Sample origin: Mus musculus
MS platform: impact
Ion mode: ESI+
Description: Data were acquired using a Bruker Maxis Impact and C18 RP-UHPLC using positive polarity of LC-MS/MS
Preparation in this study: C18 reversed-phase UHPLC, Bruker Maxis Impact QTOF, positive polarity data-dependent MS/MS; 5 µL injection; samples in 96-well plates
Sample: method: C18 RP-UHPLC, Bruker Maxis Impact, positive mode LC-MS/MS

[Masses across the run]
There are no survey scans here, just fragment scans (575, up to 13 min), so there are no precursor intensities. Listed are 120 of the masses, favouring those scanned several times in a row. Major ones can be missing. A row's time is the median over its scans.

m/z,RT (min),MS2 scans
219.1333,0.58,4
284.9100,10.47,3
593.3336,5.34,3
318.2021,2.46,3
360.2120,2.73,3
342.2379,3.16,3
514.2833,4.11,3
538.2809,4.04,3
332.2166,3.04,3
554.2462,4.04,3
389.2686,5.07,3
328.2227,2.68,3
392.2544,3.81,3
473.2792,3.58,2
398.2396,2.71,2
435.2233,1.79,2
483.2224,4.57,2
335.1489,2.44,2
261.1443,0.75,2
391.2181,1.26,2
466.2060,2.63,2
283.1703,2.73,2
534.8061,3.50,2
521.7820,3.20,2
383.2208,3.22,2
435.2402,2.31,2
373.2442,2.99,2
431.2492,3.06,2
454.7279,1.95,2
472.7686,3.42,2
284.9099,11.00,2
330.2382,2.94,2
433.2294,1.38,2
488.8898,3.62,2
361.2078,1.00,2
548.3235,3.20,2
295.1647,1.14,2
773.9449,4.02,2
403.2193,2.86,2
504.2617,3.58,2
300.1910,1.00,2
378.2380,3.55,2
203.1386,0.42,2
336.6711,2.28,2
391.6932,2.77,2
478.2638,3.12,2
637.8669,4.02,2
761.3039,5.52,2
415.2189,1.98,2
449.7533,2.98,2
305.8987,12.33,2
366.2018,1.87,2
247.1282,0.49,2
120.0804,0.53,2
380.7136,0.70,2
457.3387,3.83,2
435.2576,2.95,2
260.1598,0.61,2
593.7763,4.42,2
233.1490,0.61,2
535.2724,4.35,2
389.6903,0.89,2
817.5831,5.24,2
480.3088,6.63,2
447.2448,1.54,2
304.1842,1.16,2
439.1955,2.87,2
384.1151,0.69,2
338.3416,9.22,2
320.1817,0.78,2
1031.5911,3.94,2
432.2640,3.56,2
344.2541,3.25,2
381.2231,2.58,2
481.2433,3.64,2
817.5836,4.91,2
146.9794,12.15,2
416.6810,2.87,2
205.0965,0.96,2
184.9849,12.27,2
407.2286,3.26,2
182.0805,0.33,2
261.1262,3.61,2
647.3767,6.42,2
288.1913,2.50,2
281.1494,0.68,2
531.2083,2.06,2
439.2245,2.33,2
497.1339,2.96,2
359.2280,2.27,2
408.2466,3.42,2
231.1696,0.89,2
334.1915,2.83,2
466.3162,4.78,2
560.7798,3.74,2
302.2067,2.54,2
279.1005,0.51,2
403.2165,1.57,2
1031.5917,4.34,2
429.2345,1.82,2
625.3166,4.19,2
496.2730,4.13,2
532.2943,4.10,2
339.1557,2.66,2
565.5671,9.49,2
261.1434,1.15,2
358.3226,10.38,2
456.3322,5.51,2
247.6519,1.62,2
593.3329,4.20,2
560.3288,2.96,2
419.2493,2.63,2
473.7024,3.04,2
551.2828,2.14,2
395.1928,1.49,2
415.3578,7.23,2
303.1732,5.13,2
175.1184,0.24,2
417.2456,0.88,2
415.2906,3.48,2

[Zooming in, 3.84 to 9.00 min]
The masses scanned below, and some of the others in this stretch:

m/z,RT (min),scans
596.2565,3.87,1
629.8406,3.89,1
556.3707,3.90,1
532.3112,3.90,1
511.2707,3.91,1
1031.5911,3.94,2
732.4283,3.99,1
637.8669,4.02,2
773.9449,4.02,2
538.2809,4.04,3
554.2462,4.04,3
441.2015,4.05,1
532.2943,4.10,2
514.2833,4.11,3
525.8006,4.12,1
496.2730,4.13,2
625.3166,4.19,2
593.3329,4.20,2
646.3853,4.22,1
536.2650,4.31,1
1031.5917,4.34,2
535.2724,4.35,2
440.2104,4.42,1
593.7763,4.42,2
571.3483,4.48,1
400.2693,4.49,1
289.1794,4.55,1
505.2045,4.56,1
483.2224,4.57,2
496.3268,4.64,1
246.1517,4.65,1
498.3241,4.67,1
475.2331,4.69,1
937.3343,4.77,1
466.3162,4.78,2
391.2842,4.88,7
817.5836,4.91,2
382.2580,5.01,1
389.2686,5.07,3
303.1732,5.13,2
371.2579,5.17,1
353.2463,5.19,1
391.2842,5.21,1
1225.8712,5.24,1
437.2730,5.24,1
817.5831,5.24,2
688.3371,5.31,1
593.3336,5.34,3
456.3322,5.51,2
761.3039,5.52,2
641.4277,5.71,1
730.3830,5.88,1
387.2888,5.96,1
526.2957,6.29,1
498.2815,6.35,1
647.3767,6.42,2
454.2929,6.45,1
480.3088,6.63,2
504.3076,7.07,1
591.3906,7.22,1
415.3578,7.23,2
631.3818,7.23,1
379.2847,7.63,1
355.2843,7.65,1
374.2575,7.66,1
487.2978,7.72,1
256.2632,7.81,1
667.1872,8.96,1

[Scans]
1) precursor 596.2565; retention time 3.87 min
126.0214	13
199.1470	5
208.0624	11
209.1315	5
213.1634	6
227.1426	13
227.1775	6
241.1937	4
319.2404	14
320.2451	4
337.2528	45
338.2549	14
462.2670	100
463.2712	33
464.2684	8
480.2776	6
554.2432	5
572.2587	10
Tentatively 3-Sulfocholyltaurine, CC(CCC(=O)NCCS(=O)(=O)O)C1CCC2C3C(O)CC4CC(OS(=O)(=O)O)CCC4(C)C3CC(O)C12C or a related isomer (C26H45NO10S2, [M+H]+). Estimated probability 0.52. Class: Steroids and steroid derivatives.
Fragment ions:
  126.0214 C2H8NO3S+
  199.1470 C15H19+
  208.0624 C7H14NO4S+
  209.1315 C16H17+
  213.1634 C16H21+
  227.1426 C16H19O+
  241.1937 C18H25+
  319.2404 C24H31+
  462.2670 C22H40NO9+ (C4H6OS2 lost)
  480.2776 C22H42NO10+ (C4H4S2 lost)
  554.2432 C24H44NO9S2+ (C2H2O lost)
Ranked candidates for C26H45NO10S2 [M+H]+:
  0.40 3-Sulfocholyltaurine, CC(CCC(=O)NCCS(=O)(=O)O)C1CCC2C3C(O)CC4CC(OS(=O)(=O)O)CCC4(C)C3CC(O)C12C
  0.13 CC(CCC(=O)NCCS(=O)(=O)O)C1CCC2C3C(OS(=O)(=O)O)CC4CC(O)CCC4(C)C3CC(O)C12C
  0.06 CC(CCC(=O)NCCS(=O)(=O)O)C1CCC2C3C(OS(=O)(=O)O)C(O)C4CC(O)CCC4(C)C3CCC12C
  0.41 none of these

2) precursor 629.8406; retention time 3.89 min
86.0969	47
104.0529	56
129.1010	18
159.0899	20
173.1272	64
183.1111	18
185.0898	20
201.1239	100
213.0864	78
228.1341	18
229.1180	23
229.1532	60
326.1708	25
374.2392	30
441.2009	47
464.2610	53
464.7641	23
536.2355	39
No confident formula. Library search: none.

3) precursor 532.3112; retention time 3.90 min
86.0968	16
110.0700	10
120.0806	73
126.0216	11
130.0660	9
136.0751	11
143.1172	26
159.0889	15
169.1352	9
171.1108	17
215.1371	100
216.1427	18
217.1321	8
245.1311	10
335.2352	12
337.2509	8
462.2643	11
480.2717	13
Ion formula probably C27H42N5O6+. Estimated probability 0.54.
Fragment ions:
  86.0968 C5H12N+
  110.0700 C5H8N3+
  136.0751 C8H10NO+
  143.1172 C7H15N2O+
  217.1321 C13H17N2O+
  245.1311 C19H17+
  335.2352 C24H31O+ (C3H11N5O5 lost)
  337.2509 C24H33O+ (C3H9N5O5 lost)
  480.2717 C27H36N4O4+•

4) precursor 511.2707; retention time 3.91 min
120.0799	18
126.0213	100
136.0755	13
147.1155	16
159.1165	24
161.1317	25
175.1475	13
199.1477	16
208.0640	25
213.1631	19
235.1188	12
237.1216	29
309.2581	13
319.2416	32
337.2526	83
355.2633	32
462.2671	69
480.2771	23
Low-mass fragments fit 161.1317 C12H17+, 159.1165 C12H15+, 136.0755 C8H10NO+. No confident formula. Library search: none.

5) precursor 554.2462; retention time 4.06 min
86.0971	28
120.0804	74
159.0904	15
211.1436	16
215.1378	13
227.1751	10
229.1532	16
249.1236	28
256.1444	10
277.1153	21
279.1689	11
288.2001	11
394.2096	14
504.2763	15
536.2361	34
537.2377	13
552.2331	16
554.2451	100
No confident formula. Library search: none.

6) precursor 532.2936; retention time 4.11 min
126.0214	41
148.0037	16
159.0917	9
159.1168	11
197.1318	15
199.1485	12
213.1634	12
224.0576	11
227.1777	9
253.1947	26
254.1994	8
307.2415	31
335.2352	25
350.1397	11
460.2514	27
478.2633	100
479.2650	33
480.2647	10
C26H46NO8S+; most likely C26H45NO8S as [M+H]+. No structure assigned. Estimated probability 0.93.
Fragment ions:
  126.0214 C2H8NO3S+
  159.1168 C12H15+
  197.1318 C15H17+
  213.1634 C16H21+
  224.0576 C7H14NO5S+
  227.1777 C17H23+
  253.1947 C19H25+
  307.2415 C23H31+
  335.2352 C24H31O+
  460.2514 C26H38NO4S+
Ranked candidates for C26H45NO8S [M+H]+:
  0.45 CC(CC(O)C(=O)NCCS(=O)(=O)O)C1CCC2C3C(O)CC4CC(O)CCC4(C)C3CC(O)C12C
  0.07 CC(CC(O)C(=O)NCCS(=O)(=O)O)C1CC(O)C2C3C(O)CC4CC(O)CCC4(C)C3CCC12C
  0.48 none of these

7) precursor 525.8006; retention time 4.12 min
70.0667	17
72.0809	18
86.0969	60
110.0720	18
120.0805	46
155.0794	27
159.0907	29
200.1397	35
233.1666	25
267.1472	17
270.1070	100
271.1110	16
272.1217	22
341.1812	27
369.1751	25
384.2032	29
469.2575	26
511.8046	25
Low-mass fragments fit 159.0907 C10H11N2+, 72.0809 C4H10N+. Often a marker: 159.0907 (tryptophan immonium); isomers are possible. No confident formula. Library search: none.

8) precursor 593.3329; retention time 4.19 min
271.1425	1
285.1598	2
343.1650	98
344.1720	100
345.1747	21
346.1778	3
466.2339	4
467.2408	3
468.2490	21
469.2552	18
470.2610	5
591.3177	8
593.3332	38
C33H45N4O6+; most likely C33H44N4O6 as [M+H]+. No structure assigned. Estimated probability 0.88.
Fragment ions:
  343.1650 C19H23N2O4+
  344.1720 C19H24N2O4+•
  593.3332 precursor
Ranked candidates for C33H44N4O6 [M+H]+:
  0.12 CCC1=C(C)C(=O)NC1CC1=NC(=Cc2[nH]c(CC3NC(=O)C(CC)C3C)c(C)c2CCC(=O)O)C(CCC(=O)O)=C1C (in silico)
  0.04 CCC=C(C)C(Cc1[nH]c(C=C2N=C(CC3NC(=O)C(C)=C3CC)C(C)=C2CCC(=O)O)c(CCC(=O)O)c1C)NC=O
  0.84 none of these

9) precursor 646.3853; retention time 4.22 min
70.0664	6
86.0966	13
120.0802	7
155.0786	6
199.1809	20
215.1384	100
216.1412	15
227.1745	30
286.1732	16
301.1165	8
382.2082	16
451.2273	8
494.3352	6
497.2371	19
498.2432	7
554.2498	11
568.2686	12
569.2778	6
Low-mass fragments fit 86.0966 C5H12N+. No confident formula. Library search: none.

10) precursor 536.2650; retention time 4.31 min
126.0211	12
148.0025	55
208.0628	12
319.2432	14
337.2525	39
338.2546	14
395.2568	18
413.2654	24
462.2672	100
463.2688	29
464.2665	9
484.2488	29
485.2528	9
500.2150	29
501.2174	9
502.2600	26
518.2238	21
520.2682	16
Tentatively CC(CCC(=O)NCCS(=O)(=O)O)C1CCC2C3C(O)CC4CC(O)CCC4(C)C3CC(=O)C12C or a related isomer (C26H43NO7S, [M+Na]+). Estimated probability 0.58.
Fragment ions:
  126.0211 C2H8NO3S+
  208.0628 C7H14NO4S+
  319.2432 C21H35S+
  395.2568 C21H40NaO3S+ (C5H3NO4 lost)
  413.2654 C24H38NaO4+ (C2H5NO3S lost)
  462.2672 C26H40NO4S+
  464.2665 C22H42NO7S+ (C4HNa lost)

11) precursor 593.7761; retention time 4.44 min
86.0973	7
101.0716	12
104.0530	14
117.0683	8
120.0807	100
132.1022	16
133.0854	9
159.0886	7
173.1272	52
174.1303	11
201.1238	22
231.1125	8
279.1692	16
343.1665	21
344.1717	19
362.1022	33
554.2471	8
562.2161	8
Low-mass fragments fit 133.0854 C6H13O3+. No confident formula. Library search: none.

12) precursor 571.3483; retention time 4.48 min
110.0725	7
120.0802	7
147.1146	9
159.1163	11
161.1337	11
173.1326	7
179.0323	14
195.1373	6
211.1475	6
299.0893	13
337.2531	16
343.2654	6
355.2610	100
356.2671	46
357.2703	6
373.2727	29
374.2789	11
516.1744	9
C30H51O10+; most likely C30H50O10 as [M+H]+. No structure assigned. Some main peaks are unassigned, so the spectrum may be mixed.

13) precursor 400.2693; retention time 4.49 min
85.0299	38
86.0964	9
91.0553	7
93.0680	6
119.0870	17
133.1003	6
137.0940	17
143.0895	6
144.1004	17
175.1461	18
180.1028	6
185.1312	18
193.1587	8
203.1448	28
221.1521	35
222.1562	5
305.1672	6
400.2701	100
The ion is C21H38NO6+. A better scan would help confirm this.

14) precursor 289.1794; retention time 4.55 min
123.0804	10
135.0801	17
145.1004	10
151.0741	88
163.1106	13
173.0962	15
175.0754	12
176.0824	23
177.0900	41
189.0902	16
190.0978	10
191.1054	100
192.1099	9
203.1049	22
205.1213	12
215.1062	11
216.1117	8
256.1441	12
C18H25O3+; most likely C18H24O3 as [M+H]+. No structure assigned. Estimated probability 0.87.
Fragment ions:
  123.0804 C8H11O+ (C10H14O2 lost)
  135.0801 C9H11O+ (C9H14O2 lost)
  145.1004 C11H13+ (C7H12O3 lost)
  151.0741 C9H11O2+ (C9H14O lost)
  163.1106 C11H15O+ (C7H10O2 lost)
  173.0962 C12H13O+ (C6H12O2 lost)
  175.0754 C11H11O2+ (C7H14O lost)
  176.0824 C11H12O2+•
  177.0900 C11H13O2+ (C7H12O lost)
  189.0902 C12H13O2+ (C6H12O lost)
  190.0978 C12H14O2+•
  191.1054 C12H15O2+ (C6H10O lost)
  205.1213 C13H17O2+ (C5H8O lost)
  215.1062 C14H15O2+ (C4H10O lost)
  256.1441 C17H20O2+•

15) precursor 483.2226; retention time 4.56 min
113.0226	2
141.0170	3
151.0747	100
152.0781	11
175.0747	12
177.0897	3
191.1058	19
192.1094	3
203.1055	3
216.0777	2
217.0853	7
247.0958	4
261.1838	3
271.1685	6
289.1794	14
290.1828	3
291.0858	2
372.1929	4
C24H35O10+; most likely C24H34O10 as [M+H]+. No structure assigned. Estimated probability 0.92.
Fragment ions:
  151.0747 C9H11O2+
  175.0747 C11H11O2+
  191.1058 C12H15O2+
  217.0853 C13H13O3+
  271.1685 C18H23O2+
  289.1794 C18H25O3+ (C6H10O7 lost)

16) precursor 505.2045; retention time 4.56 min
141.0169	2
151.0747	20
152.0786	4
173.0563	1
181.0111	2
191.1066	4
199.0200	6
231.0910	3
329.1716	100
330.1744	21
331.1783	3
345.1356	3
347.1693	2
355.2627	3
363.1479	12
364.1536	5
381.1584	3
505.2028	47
Appears at about the same time as scan 15, and the two masses fit one molecule, C24H34O10, as [M+H]+ there and [M+Na]+ here. So this ion is probably C24H34NaO10+.
Fragment ions:
  151.0747 C9H11O2+
  199.0200 C6H8NaO6+
  329.1716 C18H26NaO4+ (C6H8O6 lost)
  505.2028 precursor

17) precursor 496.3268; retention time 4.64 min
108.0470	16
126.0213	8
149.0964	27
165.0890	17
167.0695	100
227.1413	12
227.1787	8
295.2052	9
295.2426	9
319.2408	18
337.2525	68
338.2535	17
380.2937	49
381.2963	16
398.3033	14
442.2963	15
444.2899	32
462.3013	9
Tentatively Ser-CA, CC(CCC(=O)NC(CO)C(=O)O)C1CCC2C3C(O)CC4CC(O)CCC4(C)C3CC(O)C12C or a related isomer (C27H45NO7, [M+H]+). Estimated probability 0.64.
Fragment ions:
  149.0964 C10H13O+
  167.0695 C9H11O3+
  227.1413 C16H19O+
  227.1787 C17H23+
  319.2408 C24H31+
  337.2525 C24H33O+
  380.2937 C26H38NO+
  398.3033 C26H40NO2+

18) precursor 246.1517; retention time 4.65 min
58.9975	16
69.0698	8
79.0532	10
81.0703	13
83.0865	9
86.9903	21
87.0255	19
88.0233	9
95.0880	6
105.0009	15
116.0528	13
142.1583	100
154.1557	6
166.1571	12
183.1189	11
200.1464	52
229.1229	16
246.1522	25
[M+H]+ of C12H23NO2S; best candidate, uncertain: 2-octyl-1,3-thiazolidine-4-carboxylic acid, CCCCCCCCC1NC(C(=O)O)CS1. Estimated probability 0.62.
Fragment ions:
  69.0698 C5H9+ (C7H15NO2S lost)
  79.0532 C6H7+
  81.0703 C6H9+ (C6H15NO2S lost)
  86.9903 C3H3OS+ (C9H21NO lost)
  87.0255 C4H7S+ (C8H17NO2 lost)
  105.0009 C3H5O2S+ (C9H19N lost)
  116.0528 C5H10NS+ (C7H14O2 lost)
  142.1583 C9H20N+ (C3H4O2S lost)
  183.1189 C11H19S+ (CH5NO2 lost)
  200.1464 C11H22NS+ (CH2O2 lost)
  246.1522 precursor
Ranked candidates for C12H23NO2S [M+H]+:
  0.62 2-octyl-1,3-thiazolidine-4-carboxylic acid, CCCCCCCCC1NC(C(=O)O)CS1
  0.03 CCCCCC=CCCNC(CS)C(=O)O (in silico)
  0.35 none of these

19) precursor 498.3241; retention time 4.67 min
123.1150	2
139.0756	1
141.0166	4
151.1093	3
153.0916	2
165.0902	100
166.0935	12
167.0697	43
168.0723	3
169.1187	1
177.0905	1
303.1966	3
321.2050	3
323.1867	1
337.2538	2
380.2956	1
The ion is C27H48NO5S+. Estimated probability 0.93. Class: Steroids and steroid derivatives. A better scan would help confirm this.
Fragment ions:
  165.0902 C10H13O2+
  167.0697 C9H11O3+

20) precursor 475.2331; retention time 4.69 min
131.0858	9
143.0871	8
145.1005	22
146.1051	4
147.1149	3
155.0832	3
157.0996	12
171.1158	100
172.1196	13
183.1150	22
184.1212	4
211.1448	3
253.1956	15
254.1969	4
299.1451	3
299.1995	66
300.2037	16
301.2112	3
Losses from the precursor: C6H8O6 to 299.1995. Low-mass fragments fit 171.1158 C13H15+, 145.1005 C11H13+. No confident formula. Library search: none.

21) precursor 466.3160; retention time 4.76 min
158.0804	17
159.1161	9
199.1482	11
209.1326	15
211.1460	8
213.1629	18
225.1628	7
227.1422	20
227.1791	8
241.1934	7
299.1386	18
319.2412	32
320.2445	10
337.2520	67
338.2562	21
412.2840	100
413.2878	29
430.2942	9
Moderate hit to glycocholic acid, CC(CCC(=O)NCC(=O)O)C1CCC2C3C(O)CC4CC(O)CCC4(C)C3CC(O)C12C; C26H43NO6 as [M+H]+. The formula is firmer than the structure. Ambiguous: glycohyocholic acid (CC(CCC(=O)NCC(=O)O)C1CCC2C3C(O)C(O)C4CC(O)CCC4(C)C3CCC12C) fits too.
Fragment ions:
  158.0804 C7H12NO3+
  159.1161 C12H15+
  199.1482 C15H19+
  209.1326 C16H17+
  213.1629 C16H21+
  225.1628 C17H21+
  227.1422 C16H19O+
  227.1791 C17H23+
  241.1934 C18H25+
  319.2412 C24H31+
  337.2520 C24H33O+
  412.2840 C26H38NO3+ (3 H2O lost)

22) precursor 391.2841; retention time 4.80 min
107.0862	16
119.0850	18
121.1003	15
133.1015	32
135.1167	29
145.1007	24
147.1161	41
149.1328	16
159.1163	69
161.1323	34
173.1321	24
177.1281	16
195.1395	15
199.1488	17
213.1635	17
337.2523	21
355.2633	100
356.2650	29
C24H39O4+; most likely C24H38O4 as [M+H]+. No structure assigned. Estimated probability 0.81. Class: Steroids and steroid derivatives.
Fragment ions:
  119.0850 C9H11+
  121.1003 C9H13+
  133.1015 C10H13+
  135.1167 C10H15+
  145.1007 C11H13+
  147.1161 C11H15+
  149.1328 C11H17+
  159.1163 C12H15+
  161.1323 C12H17+
  173.1321 C13H17+
  213.1635 C16H21+ (C8H18O4 lost)
  337.2523 C24H33O+ (3 H2O lost)
  355.2633 C24H35O2+ (2 H2O lost)
Ranked candidates:
  0.16 CC(CCC(=O)O)C1CCC2C3CC(=O)C4CC(O)CCC4(C)C3CCC12C as [M+H]+
  0.06 3beta,7beta-Dihydroxychol-5-en-24-oic Acid, CC(CCC(=O)O)C1CCC2C3C(O)C=C4CC(O)CCC4(C)C3CCC12C as [M+H]+
  0.04 Muricholic acid, CC(CCC(=O)O)C1CCC2C3C(O)C(O)C4CC(O)CCC4(C)C3CCC12C as [M+H-H2O]+
  0.04 12alpha-hydroxy-3-oxo-5beta-cholan-24-oate, CC(CCC(=O)O)C1CCC2C3CCC4CC(=O)CCC4(C)C3CC(O)C12C as [M+H]+
  0.70 none of these

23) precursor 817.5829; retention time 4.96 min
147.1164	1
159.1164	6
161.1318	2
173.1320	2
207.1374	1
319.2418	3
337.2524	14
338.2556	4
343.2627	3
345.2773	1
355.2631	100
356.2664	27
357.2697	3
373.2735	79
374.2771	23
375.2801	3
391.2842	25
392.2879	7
The ion is C48H81O10+. Estimated probability 1.00.
Fragment ions:
  159.1164 C12H15+
  337.2524 C24H33O+
  355.2631 C24H35O2+
  373.2735 C24H37O3+
  391.2842 C24H39O4+

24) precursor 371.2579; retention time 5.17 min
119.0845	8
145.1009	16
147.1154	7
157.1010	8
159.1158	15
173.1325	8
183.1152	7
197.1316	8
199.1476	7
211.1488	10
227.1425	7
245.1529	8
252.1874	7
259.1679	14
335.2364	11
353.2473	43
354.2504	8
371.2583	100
The ion is C24H35O3+. Estimated probability 1.00.
Fragment ions:
  119.0845 C9H11+
  145.1009 C11H13+
  147.1154 C11H15+
  157.1010 C12H13+
  159.1158 C12H15+
  173.1325 C13H17+ (C11H18O3 lost)
  197.1316 C15H17+ (C9H18O3 lost)
  199.1476 C15H19+ (C9H16O3 lost)
  227.1425 C16H19O+ (C8H16O2 lost)
  245.1529 C16H21O2+ (C8H14O lost)
  259.1679 C17H23O2+ (C7H12O lost)
  335.2364 C24H31O+ (2 H2O lost)
  353.2473 C24H33O2+ (H2O lost)
  371.2583 precursor

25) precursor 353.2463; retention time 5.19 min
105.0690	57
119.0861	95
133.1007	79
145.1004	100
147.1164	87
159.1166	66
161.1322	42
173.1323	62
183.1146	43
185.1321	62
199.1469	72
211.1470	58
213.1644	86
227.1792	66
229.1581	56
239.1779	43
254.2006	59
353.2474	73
The ion is C24H33O2+. Estimated probability 1.00. Class: Steroids and steroid derivatives.
Fragment ions:
  105.0690 C8H9+
  119.0861 C9H11+
  133.1007 C10H13+
  145.1004 C11H13+
  147.1164 C11H15+
  159.1166 C12H15+ (C12H18O2 lost)
  161.1322 C12H17+ (C12H16O2 lost)
  173.1323 C13H17+ (C11H16O2 lost)
  185.1321 C14H17+ (C10H16O2 lost)
  199.1469 C15H19+ (C9H14O2 lost)
  211.1470 C16H19+ (C8H14O2 lost)
  227.1792 C17H23+ (C7H10O2 lost)
  229.1581 C16H21O+ (C8H12O lost)
  239.1779 C18H23+ (C6H10O2 lost)
  353.2474 precursor

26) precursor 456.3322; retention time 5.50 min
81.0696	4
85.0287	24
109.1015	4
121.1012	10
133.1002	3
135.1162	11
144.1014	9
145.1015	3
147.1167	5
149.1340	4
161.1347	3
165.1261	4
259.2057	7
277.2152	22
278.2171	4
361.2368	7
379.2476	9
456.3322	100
acylcarnitine; CAR 18:2;O2; C25H45NO6; [M+H]+.
Fragment ions:
  81.0696 C6H9+
  85.0287 C4H5O2+
  109.1015 C8H13+
  121.1012 C9H13+
  133.1002 C10H13+
  135.1162 C10H15+
  144.1014 C7H14NO2+
  145.1015 C11H13+
  147.1167 C11H15+
  165.1261 C11H17O+
  277.2152 C18H29O2+ (C7H17NO4 lost)
  361.2368 C22H33O4+
  379.2476 C22H35O5+
  456.3322 precursor

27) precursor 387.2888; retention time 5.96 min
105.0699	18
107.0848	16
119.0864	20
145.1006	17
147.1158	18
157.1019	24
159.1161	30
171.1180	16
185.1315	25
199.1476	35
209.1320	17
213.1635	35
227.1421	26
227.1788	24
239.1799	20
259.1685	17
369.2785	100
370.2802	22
C25H42O5, seen as [M+H-2H2O]+; assigned to Cholic Acid, Methyl Ester, COC(=O)CCC(C)C1CCC2C3C(O)CC4CC(O)CCC4(C)C3CC(O)C12C. Estimated probability 0.91. Class: Steroids and steroid derivatives.
Fragment ions:
  105.0699 C8H9+
  107.0848 C8H11+
  145.1006 C11H13+
  147.1158 C11H15+
  159.1161 C12H15+
  185.1315 C14H17+
  199.1476 C15H19+ (C10H20O3 lost)
  209.1320 C16H17+
  213.1635 C16H21+ (C9H18O3 lost)
  227.1421 C16H19O+ (C9H20O2 lost)
  227.1788 C17H23+ (C8H16O3 lost)
  259.1685 C17H23O2+ (C8H16O lost)
  369.2785 C25H37O2+ (H2O lost)
Ranked candidates for C25H42O5 [M+H-2H2O]+:
  0.91 Cholic Acid, Methyl Ester, COC(=O)CCC(C)C1CCC2C3C(O)CC4CC(O)CCC4(C)C3CC(O)C12C
  0.09 none of these

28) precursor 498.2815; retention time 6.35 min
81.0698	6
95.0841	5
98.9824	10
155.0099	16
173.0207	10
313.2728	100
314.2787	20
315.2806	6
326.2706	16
The ion is C22H45NO9P+. Estimated probability 1.00.
Fragment ions:
  81.0698 C6H9+
  155.0099 C3H8O5P+
  173.0207 C3H10O6P+
  313.2728 C19H37O3+ (C3H8NO6P lost)

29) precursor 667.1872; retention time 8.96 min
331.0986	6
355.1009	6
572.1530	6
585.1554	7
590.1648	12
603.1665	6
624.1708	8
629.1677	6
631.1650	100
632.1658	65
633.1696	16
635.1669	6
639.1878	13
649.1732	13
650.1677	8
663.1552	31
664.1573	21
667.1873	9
Losses from the precursor: H2O to 649.1732, 2 H2O to 631.1650. No confident formula. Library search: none.

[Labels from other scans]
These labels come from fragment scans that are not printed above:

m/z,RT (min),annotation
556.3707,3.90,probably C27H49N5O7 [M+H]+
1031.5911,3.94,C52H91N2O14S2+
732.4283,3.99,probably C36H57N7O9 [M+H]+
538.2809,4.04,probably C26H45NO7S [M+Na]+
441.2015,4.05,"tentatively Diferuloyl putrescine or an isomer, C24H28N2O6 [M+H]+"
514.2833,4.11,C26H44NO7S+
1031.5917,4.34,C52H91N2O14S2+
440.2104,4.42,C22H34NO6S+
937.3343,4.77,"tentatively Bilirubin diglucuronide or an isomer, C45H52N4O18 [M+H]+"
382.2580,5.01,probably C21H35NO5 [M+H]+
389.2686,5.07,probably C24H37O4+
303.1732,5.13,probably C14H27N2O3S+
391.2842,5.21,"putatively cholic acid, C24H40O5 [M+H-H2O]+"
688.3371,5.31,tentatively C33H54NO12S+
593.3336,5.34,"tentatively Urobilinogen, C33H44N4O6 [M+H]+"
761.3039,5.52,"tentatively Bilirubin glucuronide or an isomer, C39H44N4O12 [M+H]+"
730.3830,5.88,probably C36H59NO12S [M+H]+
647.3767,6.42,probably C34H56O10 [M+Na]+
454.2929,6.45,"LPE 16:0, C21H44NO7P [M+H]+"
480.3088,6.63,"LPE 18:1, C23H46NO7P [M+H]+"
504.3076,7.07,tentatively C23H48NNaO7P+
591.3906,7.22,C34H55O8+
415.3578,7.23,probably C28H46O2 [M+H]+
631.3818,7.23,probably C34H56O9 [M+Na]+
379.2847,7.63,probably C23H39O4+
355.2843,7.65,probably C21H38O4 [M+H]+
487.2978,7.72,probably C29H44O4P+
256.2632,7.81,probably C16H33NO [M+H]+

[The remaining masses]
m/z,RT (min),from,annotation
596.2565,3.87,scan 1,"tentatively 3-Sulfocholyltaurine or an isomer, C26H45NO10S2 [M+H]+"
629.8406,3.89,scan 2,no label
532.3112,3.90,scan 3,tentatively C27H42N5O6+
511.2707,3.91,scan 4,no label
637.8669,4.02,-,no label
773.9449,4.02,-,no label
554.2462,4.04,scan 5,no label
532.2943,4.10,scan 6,probably C26H45NO8S [M+H]+
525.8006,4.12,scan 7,no label
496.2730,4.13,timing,probably [M+H-2H2O]+ of the molecule that gives 532.2943 (C26H45NO8S)
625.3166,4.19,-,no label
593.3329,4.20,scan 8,probably C33H44N4O6 [M+H]+
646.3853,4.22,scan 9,no label
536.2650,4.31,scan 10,"tentatively CC(CCC(=O)NCCS(=O)(=O)O)C1CCC2C3C(O)CC4CC(O)CCC4(C)C3CC(=O)C12C or an isomer, C26H43NO7S [M+Na]+"
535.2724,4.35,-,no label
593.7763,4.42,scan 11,no label
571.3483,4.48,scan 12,probably C30H50O10 [M+H]+ (the spectrum may be mixed)
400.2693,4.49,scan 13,probably C21H38NO6+
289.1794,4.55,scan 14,probably C18H24O3 [M+H]+
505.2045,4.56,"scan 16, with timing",probably [M+Na]+ of the molecule that gives 483.2224 (C24H34O10)
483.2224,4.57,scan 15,probably C24H34O10 [M+H]+
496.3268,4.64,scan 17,"tentatively Ser-CA or an isomer, C27H45NO7 [M+H]+"
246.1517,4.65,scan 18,"tentatively 2-octyl-1,3-thiazolidine-4-carboxylic acid, C12H23NO2S [M+H]+"
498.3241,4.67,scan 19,probably C27H48NO5S+
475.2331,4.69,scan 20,no label
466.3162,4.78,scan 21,"tentatively glycocholic acid or an isomer, C26H43NO6 [M+H]+"
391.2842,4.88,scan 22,probably C24H38O4 [M+H]+
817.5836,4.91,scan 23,C48H81O10+
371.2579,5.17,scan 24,C24H35O3+
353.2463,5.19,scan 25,C24H33O2+
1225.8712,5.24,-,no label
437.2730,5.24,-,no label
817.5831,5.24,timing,probably [2M+H]+ of the molecule that gives 391.2842 (putatively cholic acid)
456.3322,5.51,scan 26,"CAR 18:2;O2, C25H45NO6 [M+H]+"
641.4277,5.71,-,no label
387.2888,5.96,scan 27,"Cholic Acid, Methyl Ester, C25H42O5 [M+H-2H2O]+"
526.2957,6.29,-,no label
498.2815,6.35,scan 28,C22H45NO9P+
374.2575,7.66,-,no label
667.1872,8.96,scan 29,no label

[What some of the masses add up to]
- At 4.10 min, 2 masses probably come from one molecule, C26H45NO8S: 532.2943 [M+H]+ and 496.2730 [M+H-2H2O]+.
- At 4.57 min, 2 masses probably come from one molecule, C24H34O10: 483.2224 [M+H]+ and 505.2045 [M+Na]+.
- At 5.21 min, 2 masses probably come from one molecule, putatively cholic acid (C24H40O5): 391.2842 [M+H-H2O]+ and 817.5831 [2M+H]+.